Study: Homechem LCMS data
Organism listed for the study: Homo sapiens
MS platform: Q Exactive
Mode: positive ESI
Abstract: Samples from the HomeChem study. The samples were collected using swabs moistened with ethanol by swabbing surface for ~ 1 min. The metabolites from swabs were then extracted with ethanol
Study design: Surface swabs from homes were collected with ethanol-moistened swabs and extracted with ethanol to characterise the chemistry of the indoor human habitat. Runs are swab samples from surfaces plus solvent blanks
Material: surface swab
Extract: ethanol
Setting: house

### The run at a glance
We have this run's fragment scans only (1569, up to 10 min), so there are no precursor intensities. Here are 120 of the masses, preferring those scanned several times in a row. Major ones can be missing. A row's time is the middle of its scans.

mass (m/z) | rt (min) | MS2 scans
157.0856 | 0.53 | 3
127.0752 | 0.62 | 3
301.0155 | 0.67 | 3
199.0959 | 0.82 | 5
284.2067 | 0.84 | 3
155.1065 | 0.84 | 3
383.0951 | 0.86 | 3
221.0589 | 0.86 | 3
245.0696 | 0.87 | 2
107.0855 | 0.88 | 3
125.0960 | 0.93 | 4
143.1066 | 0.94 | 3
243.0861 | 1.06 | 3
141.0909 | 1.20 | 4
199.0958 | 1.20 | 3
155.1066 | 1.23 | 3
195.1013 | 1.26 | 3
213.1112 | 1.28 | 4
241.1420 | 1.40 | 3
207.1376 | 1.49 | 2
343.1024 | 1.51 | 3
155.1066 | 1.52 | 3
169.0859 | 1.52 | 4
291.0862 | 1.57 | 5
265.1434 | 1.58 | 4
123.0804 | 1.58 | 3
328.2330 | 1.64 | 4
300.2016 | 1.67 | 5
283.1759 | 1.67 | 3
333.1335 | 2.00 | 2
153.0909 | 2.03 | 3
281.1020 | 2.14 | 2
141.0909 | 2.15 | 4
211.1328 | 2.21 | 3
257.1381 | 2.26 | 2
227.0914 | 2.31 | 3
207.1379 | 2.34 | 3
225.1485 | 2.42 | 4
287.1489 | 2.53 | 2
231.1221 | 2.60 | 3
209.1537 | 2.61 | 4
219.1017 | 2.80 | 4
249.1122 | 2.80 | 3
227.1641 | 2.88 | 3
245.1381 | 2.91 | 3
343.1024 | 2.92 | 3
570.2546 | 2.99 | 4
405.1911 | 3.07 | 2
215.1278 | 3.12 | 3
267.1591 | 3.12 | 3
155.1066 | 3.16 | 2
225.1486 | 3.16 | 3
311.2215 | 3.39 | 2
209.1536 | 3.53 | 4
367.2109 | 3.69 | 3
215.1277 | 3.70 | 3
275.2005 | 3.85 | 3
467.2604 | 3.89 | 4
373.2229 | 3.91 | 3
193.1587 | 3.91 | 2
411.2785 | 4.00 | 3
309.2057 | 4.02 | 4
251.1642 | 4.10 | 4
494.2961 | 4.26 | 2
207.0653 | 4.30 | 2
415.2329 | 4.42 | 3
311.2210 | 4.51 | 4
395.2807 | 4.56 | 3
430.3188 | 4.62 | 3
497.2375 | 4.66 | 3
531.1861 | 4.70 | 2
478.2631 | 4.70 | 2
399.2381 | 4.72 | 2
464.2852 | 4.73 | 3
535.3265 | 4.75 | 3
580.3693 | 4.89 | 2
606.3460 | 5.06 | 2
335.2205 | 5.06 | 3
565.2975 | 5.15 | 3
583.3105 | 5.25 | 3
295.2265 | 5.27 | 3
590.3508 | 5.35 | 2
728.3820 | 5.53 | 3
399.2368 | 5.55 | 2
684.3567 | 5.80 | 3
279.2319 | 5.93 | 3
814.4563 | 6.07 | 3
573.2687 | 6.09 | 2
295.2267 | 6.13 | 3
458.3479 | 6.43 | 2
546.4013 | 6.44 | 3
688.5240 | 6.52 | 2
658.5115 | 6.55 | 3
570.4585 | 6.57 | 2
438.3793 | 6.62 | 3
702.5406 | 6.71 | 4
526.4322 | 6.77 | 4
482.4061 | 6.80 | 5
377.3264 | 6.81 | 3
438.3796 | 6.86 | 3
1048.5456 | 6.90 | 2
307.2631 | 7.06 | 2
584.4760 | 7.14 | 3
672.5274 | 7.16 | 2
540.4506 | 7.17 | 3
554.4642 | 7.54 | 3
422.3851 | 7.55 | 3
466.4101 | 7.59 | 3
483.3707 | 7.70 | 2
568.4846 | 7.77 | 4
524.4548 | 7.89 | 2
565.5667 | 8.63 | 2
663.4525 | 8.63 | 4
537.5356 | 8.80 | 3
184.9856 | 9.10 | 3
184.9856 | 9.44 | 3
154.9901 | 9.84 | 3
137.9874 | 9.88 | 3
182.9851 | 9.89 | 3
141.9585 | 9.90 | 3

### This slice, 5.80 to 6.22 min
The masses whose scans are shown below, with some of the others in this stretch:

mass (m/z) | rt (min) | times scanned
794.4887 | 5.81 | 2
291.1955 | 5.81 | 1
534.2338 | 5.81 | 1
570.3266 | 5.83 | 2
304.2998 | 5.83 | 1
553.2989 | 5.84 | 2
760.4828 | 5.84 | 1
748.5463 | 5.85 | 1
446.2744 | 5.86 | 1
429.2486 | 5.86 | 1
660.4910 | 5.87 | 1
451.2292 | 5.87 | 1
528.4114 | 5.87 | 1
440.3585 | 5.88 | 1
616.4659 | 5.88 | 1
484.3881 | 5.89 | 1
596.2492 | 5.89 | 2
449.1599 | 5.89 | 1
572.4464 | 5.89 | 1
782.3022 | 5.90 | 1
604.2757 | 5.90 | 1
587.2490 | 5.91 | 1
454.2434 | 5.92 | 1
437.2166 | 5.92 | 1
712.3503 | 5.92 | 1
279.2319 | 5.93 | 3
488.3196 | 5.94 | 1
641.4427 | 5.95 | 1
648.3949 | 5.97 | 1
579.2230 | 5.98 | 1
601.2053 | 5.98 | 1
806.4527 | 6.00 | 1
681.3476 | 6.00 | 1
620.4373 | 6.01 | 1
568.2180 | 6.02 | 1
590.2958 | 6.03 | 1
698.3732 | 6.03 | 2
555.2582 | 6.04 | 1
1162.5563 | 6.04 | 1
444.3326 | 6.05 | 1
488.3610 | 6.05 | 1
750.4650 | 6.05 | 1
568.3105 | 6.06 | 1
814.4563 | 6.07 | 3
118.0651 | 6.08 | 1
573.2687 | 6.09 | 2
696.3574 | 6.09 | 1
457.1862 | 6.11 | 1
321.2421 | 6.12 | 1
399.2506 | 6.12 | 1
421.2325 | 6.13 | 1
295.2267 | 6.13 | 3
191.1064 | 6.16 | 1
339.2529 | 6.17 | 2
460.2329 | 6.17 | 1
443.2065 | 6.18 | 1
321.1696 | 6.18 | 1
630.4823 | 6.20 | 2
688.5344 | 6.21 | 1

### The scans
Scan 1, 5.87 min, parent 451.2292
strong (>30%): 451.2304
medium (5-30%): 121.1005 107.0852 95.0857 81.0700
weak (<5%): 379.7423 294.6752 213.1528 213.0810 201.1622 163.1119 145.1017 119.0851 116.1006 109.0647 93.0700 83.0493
Tentative composition C22H36NaO8+. This ion alone may not settle the call.
Peak formulas, by exact mass:
451.2304 precursor
163.1119 C11H15O+
145.1017 C11H13+
121.1005 C9H13+
119.0851 C9H11+
109.0647 C7H9O+
107.0852 C8H11+
95.0857 C7H11+
93.0700 C7H9+
83.0493 C5H7O+
81.0700 C6H9+

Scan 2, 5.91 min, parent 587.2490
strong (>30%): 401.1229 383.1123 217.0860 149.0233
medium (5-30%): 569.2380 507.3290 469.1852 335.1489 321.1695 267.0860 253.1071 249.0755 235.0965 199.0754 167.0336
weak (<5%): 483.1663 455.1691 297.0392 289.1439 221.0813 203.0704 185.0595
Tentative composition C31H39O11+.
Peak formulas, by exact mass:
569.2380 C31H37O10+ loss of H2O
469.1852 C26H29O8+
401.1229 C21H21O8+
383.1123 C21H19O7+
335.1489 C18H23O6+
321.1695 C18H25O5+
267.0860 C13H15O6+
253.1071 C13H17O5+
249.0755 C13H13O5+
235.0965 C13H15O4+
217.0860 C13H13O3+
203.0704 C12H11O3+
199.0754 C13H11O2+
167.0336 C8H7O4+
149.0233 C8H5O3+

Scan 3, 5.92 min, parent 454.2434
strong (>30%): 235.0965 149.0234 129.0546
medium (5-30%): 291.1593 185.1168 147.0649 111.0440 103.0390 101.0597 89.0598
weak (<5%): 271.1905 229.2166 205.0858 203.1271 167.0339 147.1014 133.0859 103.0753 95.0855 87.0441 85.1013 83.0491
C23H36NO8+; most likely C23H32O8 as [M+NH4]+. No structure assigned.
Peak formulas, by exact mass:
291.1593 C17H23O4+
235.0965 C13H15O4+
185.1168 C10H17O3+
167.0339 C8H7O4+
149.0234 C8H5O3+
147.0649 C6H11O4+
129.0546 C6H9O3+
111.0440 C6H7O2+
103.0390 C4H7O3+
101.0597 C5H9O2+
89.0598 C4H9O2+
85.1013 C6H13+
83.0491 C5H7O+

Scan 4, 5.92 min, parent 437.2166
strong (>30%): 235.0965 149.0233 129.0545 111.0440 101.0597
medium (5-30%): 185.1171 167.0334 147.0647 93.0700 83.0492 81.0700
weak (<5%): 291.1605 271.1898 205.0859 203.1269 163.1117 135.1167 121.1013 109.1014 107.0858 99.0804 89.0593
Comes out with scan 3, and together they fit one molecule, C23H32O8, as [M+NH4]+ there and [M+H]+ here. So this ion is probably C23H33O8+.
Peak formulas, by exact mass:
235.0965 C13H15O4+
185.1171 C10H17O3+
167.0334 C8H7O4+
149.0233 C8H5O3+
147.0647 C6H11O4+
129.0545 C6H9O3+
111.0440 C6H7O2+
101.0597 C5H9O2+
93.0700 C7H9+
83.0492 C5H7O+
81.0700 C6H9+

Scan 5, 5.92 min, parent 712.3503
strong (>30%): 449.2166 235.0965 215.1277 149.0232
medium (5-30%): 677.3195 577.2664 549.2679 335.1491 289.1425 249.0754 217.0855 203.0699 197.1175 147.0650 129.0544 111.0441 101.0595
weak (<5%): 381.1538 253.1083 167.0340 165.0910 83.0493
Fragments with one fitting formula: 147.0650 C6H11O4+, 129.0544 C6H9O3+, 111.0441 C6H7O2+, 101.0595 C5H9O2+.

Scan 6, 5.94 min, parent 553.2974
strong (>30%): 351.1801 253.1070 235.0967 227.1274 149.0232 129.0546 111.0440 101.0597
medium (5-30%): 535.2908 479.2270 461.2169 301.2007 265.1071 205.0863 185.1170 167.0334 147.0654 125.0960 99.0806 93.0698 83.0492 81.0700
Tentative composition C27H46NaO10+.
Peak formulas, by exact mass:
351.1801 C19H27O6+
301.2007 C16H29O5+
265.1071 C14H17O5+
253.1070 C13H17O5+
235.0967 C13H15O4+
227.1274 C12H19O4+
205.0863 C12H13O3+
185.1170 C10H17O3+
167.0334 C8H7O4+
149.0232 C8H5O3+
147.0654 C6H11O4+
129.0546 C6H9O3+
125.0960 C8H13O+
111.0440 C6H7O2+
101.0597 C5H9O2+
99.0806 C6H11O+
93.0698 C7H9+
83.0492 C5H7O+
81.0700 C6H9+

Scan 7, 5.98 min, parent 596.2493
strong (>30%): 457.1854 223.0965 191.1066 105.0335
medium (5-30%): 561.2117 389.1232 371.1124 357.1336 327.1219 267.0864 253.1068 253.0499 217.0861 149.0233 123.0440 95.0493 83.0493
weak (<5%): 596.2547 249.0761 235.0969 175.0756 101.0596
Losses from the precursor: H2O + NH3 to 561.2117. Ranked ion formulas (unconfirmed): C32H38NO10+, score 0.67. If C32H38NO10+: assigned ions: 561.2117 C32H33O9+, 457.1854 C25H29O8+, 389.1232 C20H21O8+, 371.1124 C20H19O7+, 357.1336 C20H21O6+, 327.1219 C19H19O5+, 267.0864 C13H15O6+, 253.1068 C13H17O5+, 253.0499 C15H9O4+, 223.0965 C12H15O4+, 217.0861 C13H13O3+, 191.1066 C12H15O2+, 149.0233 C8H5O3+, 123.0440 C7H7O2+, 105.0335 C7H5O+, 95.0493 C6H7O+, 83.0493 C5H7O+.

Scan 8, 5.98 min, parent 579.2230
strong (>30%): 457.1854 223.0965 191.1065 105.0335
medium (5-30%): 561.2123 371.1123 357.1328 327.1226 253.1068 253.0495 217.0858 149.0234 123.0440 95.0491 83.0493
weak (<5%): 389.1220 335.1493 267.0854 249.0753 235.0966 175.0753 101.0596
Formula C32H34O10 ([M+H]+), rings plus double bonds: 16. No structure assigned.
Peak formulas, by exact mass:
561.2123 C32H33O9+ loss of H2O
457.1854 C25H29O8+
389.1220 C20H21O8+
371.1123 C20H19O7+
357.1328 C20H21O6+
327.1226 C19H19O5+
267.0854 C13H15O6+
253.1068 C13H17O5+
253.0495 C15H9O4+
223.0965 C12H15O4+
217.0858 C13H13O3+
191.1065 C12H15O2+
149.0234 C8H5O3+
123.0440 C7H7O2+
105.0335 C7H5O+
95.0491 C6H7O+
83.0493 C5H7O+

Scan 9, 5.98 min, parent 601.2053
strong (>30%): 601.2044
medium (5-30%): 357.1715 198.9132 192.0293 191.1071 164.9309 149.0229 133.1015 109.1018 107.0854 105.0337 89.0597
Elutes with scan 8, and the two masses fit one molecule, C32H34O10, as [M+H]+ there and [M+Na]+ here. From this scan alone: Fragments with one fitting formula: 149.0229 C8H5O3+, 133.1015 C10H13+, 107.0854 C8H11+, 89.0597 C4H9O2+. Commonly read as 149.0229 (phthalate), 89.0597 (polyethylene glycol unit), though other structures fit.

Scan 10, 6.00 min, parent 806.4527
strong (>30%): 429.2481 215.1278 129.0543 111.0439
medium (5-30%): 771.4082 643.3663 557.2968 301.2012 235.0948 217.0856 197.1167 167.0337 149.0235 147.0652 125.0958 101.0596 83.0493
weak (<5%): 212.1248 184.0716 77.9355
C39H68NO16+; most likely C39H64O16 as [M+NH4]+. No structure assigned.
Peak formulas, by exact mass:
557.2968 C28H45O11+
429.2481 C22H37O8+
301.2012 C16H29O5+
217.0856 C13H13O3+
215.1278 C11H19O4+
197.1167 C11H17O3+
167.0337 C8H7O4+
149.0235 C8H5O3+
147.0652 C6H11O4+
129.0543 C6H9O3+
125.0958 C8H13O+
111.0439 C6H7O2+
101.0596 C5H9O2+
83.0493 C5H7O+

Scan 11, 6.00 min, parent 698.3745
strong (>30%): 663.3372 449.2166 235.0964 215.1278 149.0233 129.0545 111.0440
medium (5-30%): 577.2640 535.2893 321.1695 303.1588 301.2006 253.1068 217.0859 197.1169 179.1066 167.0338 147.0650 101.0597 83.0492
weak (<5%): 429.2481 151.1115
Losses from the precursor: H2O + NH3 to 663.3372. Ranked ion formulas (unconfirmed): C35H56NO13+, score 0.73. If right, neutral C35H52O13, [M+NH4]+. If C35H56NO13+: assigned ions: 663.3372 C35H51O12+, 535.2893 C29H43O9+, 449.2166 C24H33O8+, 429.2481 C22H37O8+, 321.1695 C18H25O5+, 303.1588 C18H23O4+, 301.2006 C16H29O5+, 253.1068 C13H17O5+, 235.0964 C13H15O4+, 217.0859 C13H13O3+, 215.1278 C11H19O4+, 197.1169 C11H17O3+, 179.1066 C11H15O2+, 167.0338 C8H7O4+, 149.0233 C8H5O3+, 147.0650 C6H11O4+, 129.0545 C6H9O3+, 111.0440 C6H7O2+, 101.0597 C5H9O2+, 83.0492 C5H7O+.

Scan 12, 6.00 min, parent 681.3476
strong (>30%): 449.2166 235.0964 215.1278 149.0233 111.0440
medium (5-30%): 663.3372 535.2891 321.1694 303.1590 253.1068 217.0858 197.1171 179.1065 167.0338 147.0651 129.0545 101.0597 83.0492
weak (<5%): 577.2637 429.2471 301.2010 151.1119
Level 4: C35H52O13 | [M+H]+.
Peak formulas, by exact mass:
663.3372 C35H51O12+ loss of H2O
535.2891 C29H43O9+
449.2166 C24H33O8+
321.1694 C18H25O5+
303.1590 C18H23O4+
301.2010 C16H29O5+
253.1068 C13H17O5+
235.0964 C13H15O4+
217.0858 C13H13O3+
215.1278 C11H19O4+
197.1171 C11H17O3+
179.1065 C11H15O2+
167.0338 C8H7O4+
149.0233 C8H5O3+
147.0651 C6H11O4+
129.0545 C6H9O3+
111.0440 C6H7O2+
101.0597 C5H9O2+
83.0492 C5H7O+

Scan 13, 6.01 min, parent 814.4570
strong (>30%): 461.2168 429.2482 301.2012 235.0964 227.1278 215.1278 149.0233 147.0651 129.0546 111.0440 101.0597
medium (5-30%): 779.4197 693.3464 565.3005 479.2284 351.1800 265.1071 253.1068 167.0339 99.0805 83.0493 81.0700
Losses from the precursor: H2O + NH3 to 779.4197. Fragments with one fitting formula: 147.0651 C6H11O4+, 129.0546 C6H9O3+, 111.0440 C6H7O2+, 101.0597 C5H9O2+, 99.0805 C6H11O+, 83.0493 C5H7O+, 81.0700 C6H9+.

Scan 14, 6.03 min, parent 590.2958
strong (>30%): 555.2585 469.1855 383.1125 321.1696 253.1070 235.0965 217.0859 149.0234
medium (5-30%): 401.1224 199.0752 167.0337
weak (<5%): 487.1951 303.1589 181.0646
C31H44NO10+; most likely C31H40O10 as [M+NH4]+. No structure assigned.
Peak formulas, by exact mass:
555.2585 C31H39O9+ loss of H2O + NH3
401.1224 C21H21O8+
321.1696 C18H25O5+
253.1070 C13H17O5+
235.0965 C13H15O4+
217.0859 C13H13O3+
199.0752 C13H11O2+
167.0337 C8H7O4+
149.0234 C8H5O3+
Possible structures for C31H40O10 [M+NH4]+ (probability):
CC(C)(CO)COC(=O)c1ccc(C(=O)OCC(C)(C)COC(=O)c2ccc(C(=O)OCC(C)(C)CO)cc2)cc1 (in silico) 13%
not listed 87%

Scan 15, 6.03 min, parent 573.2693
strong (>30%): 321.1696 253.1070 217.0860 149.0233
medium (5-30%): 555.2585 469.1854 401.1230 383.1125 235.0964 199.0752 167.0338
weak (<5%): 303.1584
Comes out with scan 14, and the two masses fit one molecule, C31H40O10, as [M+NH4]+ there and [M+H]+ here. The ion is then C31H41O10+.
Peak formulas, by exact mass:
555.2585 C31H39O9+ loss of H2O
469.1854 C26H29O8+
401.1230 C21H21O8+
383.1125 C21H19O7+
321.1696 C18H25O5+
253.1070 C13H17O5+
235.0964 C13H15O4+
217.0860 C13H13O3+
199.0752 C13H11O2+
167.0338 C8H7O4+
149.0233 C8H5O3+

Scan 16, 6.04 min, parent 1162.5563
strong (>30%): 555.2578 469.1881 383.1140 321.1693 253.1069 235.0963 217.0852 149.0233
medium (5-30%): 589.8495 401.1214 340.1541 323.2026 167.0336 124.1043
Comes out with scan 14, and together they fit one molecule, C31H40O10, as [M+NH4]+ there and [2M+NH4]+ here. That would make the ion C62H84NO20+.
Peak formulas, by exact mass:
469.1881 C29H27NO5+•
383.1140 C24H17NO4+•
340.1541 C20H22NO4+
321.1693 C18H25O5+
253.1069 C13H17O5+
235.0963 C13H15O4+
217.0852 C13H13O3+
167.0336 C8H7O4+
149.0233 C8H5O3+

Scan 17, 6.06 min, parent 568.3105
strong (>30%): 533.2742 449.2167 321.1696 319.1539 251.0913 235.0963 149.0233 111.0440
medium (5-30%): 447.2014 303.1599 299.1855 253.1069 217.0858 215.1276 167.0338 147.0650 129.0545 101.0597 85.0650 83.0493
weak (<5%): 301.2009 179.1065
Losses from the precursor: H2O + NH3 to 533.2742. Fragments with one fitting formula: 147.0650 C6H11O4+, 129.0545 C6H9O3+, 111.0440 C6H7O2+, 101.0597 C5H9O2+, 85.0650 C5H9O+, 83.0493 C5H7O+. Ranked ion formulas (unconfirmed): C29H46NO10+, score 0.45.

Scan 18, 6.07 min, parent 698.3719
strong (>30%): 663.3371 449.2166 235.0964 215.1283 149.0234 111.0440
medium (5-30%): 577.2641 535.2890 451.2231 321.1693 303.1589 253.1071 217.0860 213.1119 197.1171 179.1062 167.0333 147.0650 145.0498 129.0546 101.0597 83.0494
Appears at about the same time as scan 12, and the two masses fit one molecule, C35H52O13, as [M+H]+ there and [M+NH4]+ here. Without that clue: Fragments with one fitting formula: 147.0650 C6H11O4+, 145.0498 C6H9O4+, 129.0546 C6H9O3+, 111.0440 C6H7O2+, 101.0597 C5H9O2+, 83.0494 C5H7O+.

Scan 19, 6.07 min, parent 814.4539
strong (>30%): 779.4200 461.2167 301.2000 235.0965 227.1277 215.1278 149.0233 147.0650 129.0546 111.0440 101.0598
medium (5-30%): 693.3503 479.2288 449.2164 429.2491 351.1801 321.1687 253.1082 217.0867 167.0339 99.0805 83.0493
Fragments with one fitting formula: 147.0650 C6H11O4+, 129.0546 C6H9O3+, 111.0440 C6H7O2+, 101.0598 C5H9O2+, 99.0805 C6H11O+, 83.0493 C5H7O+.

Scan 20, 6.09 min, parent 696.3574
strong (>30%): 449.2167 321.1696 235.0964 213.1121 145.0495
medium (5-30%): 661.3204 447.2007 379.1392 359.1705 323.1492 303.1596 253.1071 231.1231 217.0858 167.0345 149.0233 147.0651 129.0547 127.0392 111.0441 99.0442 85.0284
Fragments with one fitting formula: 147.0651 C6H11O4+, 145.0495 C6H9O4+, 129.0547 C6H9O3+, 127.0392 C6H7O3+, 111.0441 C6H7O2+, 99.0442 C5H7O2+, 85.0284 C4H5O2+. Ranked ion formulas (unconfirmed): C35H54NO13+, score 0.16.

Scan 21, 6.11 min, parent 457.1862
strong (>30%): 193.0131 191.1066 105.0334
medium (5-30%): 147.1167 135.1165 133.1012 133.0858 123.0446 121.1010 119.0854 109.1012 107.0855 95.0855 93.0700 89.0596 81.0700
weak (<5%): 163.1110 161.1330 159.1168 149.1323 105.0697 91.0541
Ranked ion formulas (unconfirmed): C25H29O8+, score 0.83. If C25H29O8+: fragments: 193.0131 C9H5O5+, 191.1066 C12H15O2+, 161.1330 C12H17+, 159.1168 C12H15+, 149.1323 C11H17+, 147.1167 C11H15+, 135.1165 C10H15+, 133.1012 C10H13+, 133.0858 C6H13O3+, 123.0446 C7H7O2+, 121.1010 C9H13+, 119.0854 C9H11+, 109.1012 C8H13+, 107.0855 C8H11+, 105.0334 C7H5O+, 95.0855 C7H11+, 93.0700 C7H9+, 91.0541 C7H7+, 89.0596 C4H9O2+, 81.0700 C6H9+.

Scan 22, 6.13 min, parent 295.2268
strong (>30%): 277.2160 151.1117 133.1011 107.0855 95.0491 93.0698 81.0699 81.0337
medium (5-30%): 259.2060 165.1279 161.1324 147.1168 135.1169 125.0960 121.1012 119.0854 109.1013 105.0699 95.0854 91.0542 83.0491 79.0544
C18H31O3+; most likely C18H30O3 as [M+H]+. No structure assigned.
Peak formulas, by exact mass:
277.2160 C18H29O2+ loss of H2O
259.2060 C18H27O+ loss of 2 H2O
165.1279 C11H17O+
161.1324 C12H17+
151.1117 C10H15O+
147.1168 C11H15+
135.1169 C10H15+
133.1011 C10H13+
125.0960 C8H13O+
121.1012 C9H13+
119.0854 C9H11+
109.1013 C8H13+
107.0855 C8H11+
105.0699 C8H9+
95.0854 C7H11+
95.0491 C6H7O+
93.0698 C7H9+
91.0542 C7H7+
83.0491 C5H7O+
81.0699 C6H9+
81.0337 C5H5O+
79.0544 C6H7+

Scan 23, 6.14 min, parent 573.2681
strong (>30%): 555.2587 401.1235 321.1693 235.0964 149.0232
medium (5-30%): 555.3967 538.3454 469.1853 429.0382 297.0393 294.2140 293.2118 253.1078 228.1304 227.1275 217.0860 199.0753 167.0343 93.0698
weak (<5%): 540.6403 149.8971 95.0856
Appears at about the same time as scan 14, and together they fit one molecule, C31H40O10, as [M+NH4]+ there and [M+H]+ here. That would make the ion C31H41O10+.
Peak formulas, by exact mass:
555.2587 C31H39O9+ loss of H2O
469.1853 C26H29O8+
401.1235 C21H21O8+
321.1693 C18H25O5+
297.0393 C16H9O6+
293.2118 C18H29O3+
253.1078 C13H17O5+
235.0964 C13H15O4+
227.1275 C12H19O4+
217.0860 C13H13O3+
199.0753 C13H11O2+
167.0343 C8H7O4+
149.0232 C8H5O3+
95.0856 C7H11+
93.0698 C7H9+

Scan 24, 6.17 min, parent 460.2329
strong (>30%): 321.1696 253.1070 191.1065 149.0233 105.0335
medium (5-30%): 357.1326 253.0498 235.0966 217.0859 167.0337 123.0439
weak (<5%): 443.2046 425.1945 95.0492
C25H34NO7+; most likely C25H30O7 as [M+NH4]+. No structure assigned. Class: Benzene and substituted derivatives.
Peak formulas, by exact mass:
425.1945 C25H29O6+ loss of H2O + NH3
357.1326 C20H21O6+
321.1696 C18H25O5+
253.1070 C13H17O5+
253.0498 C15H9O4+
235.0966 C13H15O4+
217.0859 C13H13O3+
191.1065 C12H15O2+
167.0337 C8H7O4+
149.0233 C8H5O3+
123.0439 C7H7O2+
105.0335 C7H5O+

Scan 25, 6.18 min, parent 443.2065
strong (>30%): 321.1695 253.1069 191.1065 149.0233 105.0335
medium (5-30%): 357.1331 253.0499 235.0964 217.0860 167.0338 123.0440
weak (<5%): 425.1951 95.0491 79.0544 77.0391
Elutes with scan 24, and the two masses fit one molecule, C25H30O7, as [M+NH4]+ there and [M+H]+ here. So this ion is probably C25H31O7+.
Peak formulas, by exact mass:
357.1331 C20H21O6+ loss of C5H10O
321.1695 C18H25O5+
253.1069 C13H17O5+
253.0499 C15H9O4+
235.0964 C13H15O4+
217.0860 C13H13O3+
191.1065 C12H15O2+
167.0338 C8H7O4+
149.0233 C8H5O3+
123.0440 C7H7O2+
105.0335 C7H5O+

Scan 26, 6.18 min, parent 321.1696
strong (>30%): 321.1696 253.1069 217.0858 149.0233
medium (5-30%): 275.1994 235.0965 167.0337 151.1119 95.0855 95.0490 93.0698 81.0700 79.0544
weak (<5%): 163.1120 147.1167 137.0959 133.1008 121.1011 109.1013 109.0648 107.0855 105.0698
Tentative composition C18H25O5+.
Peak formulas, by exact mass:
321.1696 precursor
253.1069 C13H17O5+ loss of C5H8
235.0965 C13H15O4+ loss of C5H10O
217.0858 C13H13O3+
167.0337 C8H7O4+
163.1120 C11H15O+
151.1119 C10H15O+
149.0233 C8H5O3+
137.0959 C9H13O+
133.1008 C10H13+
121.1011 C9H13+
107.0855 C8H11+
105.0698 C8H9+
95.0855 C7H11+
95.0490 C6H7O+
93.0698 C7H9+
81.0700 C6H9+
79.0544 C6H7+

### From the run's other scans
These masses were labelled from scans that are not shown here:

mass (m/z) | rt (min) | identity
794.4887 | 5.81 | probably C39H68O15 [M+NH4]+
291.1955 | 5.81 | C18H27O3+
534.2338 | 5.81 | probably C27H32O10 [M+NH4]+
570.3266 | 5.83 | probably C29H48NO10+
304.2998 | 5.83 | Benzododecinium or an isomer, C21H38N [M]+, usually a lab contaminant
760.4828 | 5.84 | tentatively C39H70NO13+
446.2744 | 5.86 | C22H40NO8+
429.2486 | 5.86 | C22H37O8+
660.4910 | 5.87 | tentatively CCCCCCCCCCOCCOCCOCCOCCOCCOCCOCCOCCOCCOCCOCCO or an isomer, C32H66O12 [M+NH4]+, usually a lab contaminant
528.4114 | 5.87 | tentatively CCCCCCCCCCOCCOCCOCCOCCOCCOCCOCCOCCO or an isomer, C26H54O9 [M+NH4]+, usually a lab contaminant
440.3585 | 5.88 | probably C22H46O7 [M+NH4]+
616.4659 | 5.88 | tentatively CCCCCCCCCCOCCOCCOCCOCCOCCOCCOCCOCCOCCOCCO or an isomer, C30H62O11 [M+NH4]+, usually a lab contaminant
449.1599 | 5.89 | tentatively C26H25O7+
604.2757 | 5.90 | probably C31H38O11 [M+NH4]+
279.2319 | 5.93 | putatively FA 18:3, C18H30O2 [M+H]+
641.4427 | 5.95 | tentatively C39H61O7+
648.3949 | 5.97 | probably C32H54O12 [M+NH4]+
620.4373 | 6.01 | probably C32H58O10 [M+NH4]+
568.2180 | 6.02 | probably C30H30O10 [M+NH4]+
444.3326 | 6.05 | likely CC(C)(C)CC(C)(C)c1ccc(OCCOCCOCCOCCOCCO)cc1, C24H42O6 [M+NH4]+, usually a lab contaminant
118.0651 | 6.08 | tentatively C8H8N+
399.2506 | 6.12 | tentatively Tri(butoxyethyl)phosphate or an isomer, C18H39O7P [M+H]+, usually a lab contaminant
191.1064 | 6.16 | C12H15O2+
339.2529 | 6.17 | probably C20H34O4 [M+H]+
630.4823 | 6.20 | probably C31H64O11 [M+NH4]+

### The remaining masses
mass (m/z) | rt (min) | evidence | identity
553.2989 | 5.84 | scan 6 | tentatively C27H46NaO10+
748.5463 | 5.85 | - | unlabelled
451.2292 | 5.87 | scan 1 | tentatively C22H36NaO8+
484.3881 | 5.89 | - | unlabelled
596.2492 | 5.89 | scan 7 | unlabelled
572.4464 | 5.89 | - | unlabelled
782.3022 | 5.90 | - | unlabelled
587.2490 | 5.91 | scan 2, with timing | probably [M+H]+ of the molecule that gives 604.2757 (C31H38O11)
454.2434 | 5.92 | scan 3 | probably C23H32O8 [M+NH4]+
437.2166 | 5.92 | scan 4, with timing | probably [M+H]+ of the molecule that gives 454.2434 (C23H32O8)
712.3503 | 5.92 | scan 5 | unlabelled
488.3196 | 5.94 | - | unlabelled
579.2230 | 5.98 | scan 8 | probably C32H34O10 [M+H]+
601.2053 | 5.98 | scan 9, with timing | probably [M+Na]+ of the molecule that gives 579.2230 (C32H34O10)
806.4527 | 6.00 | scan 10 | probably C39H64O16 [M+NH4]+
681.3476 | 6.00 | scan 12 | probably C35H52O13 [M+H]+
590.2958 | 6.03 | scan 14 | probably C31H40O10 [M+NH4]+
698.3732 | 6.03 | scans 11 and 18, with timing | probably [M+NH4]+ of the molecule that gives 681.3476 (C35H52O13)
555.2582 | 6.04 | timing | probably [M+H-H2O]+ of the molecule that gives 590.2958 (C31H40O10)
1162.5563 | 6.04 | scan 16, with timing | probably [2M+NH4]+ of the molecule that gives 590.2958 (C31H40O10)
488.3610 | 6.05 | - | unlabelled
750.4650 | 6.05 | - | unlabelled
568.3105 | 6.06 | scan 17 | unlabelled
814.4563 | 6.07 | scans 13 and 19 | unlabelled
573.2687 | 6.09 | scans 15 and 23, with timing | probably [M+H]+ of the molecule that gives 590.2958 (C31H40O10)
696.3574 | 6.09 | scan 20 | unlabelled
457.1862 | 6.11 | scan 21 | unlabelled
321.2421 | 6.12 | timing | probably [M+H-H2O]+ of the molecule that gives 339.2529 (C20H34O4)
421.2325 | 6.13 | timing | probably [M+Na]+ of the molecule that gives 399.2506 (tentatively Tri(butoxyethyl)phosphate or an isomer), usually a lab contaminant
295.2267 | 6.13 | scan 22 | probably C18H30O3 [M+H]+
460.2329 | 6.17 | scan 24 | probably C25H30O7 [M+NH4]+
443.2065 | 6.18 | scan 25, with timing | probably [M+H]+ of the molecule that gives 460.2329 (C25H30O7)
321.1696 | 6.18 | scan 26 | tentatively C18H25O5+
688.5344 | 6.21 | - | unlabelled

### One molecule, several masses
- At 5.90 min, 2 masses probably come from one molecule, C31H38O11: 604.2757 [M+NH4]+ and 587.2490 [M+H]+.
- At 5.92 min, 2 masses probably come from one molecule, C23H32O8: 454.2434 [M+NH4]+ and 437.2166 [M+H]+.
- At 5.98 min, 2 masses probably come from one molecule, C32H34O10: 579.2230 [M+H]+ and 601.2053 [M+Na]+.
- At 6.00 min, 2 masses probably come from one molecule, C35H52O13: 681.3476 [M+H]+ and 698.3732 [M+NH4]+.
- At 6.03 min, 4 masses probably come from one molecule, C31H40O10: 590.2958 [M+NH4]+, 573.2687 [M+H]+, 555.2582 [M+H-H2O]+ and 1162.5563 [2M+NH4]+.
- At 6.12 min, 2 masses probably come from one molecule, tentatively Tri(butoxyethyl)phosphate or an isomer (C18H39O7P), usually a lab contaminant: 399.2506 [M+H]+ and 421.2325 [M+Na]+.
- At 6.17 min, 2 masses probably come from one molecule, C20H34O4: 339.2529 [M+H]+ and 321.2421 [M+H-H2O]+.
- At 6.17 min, 2 masses probably come from one molecule, C25H30O7: 460.2329 [M+NH4]+ and 443.2065 [M+H]+.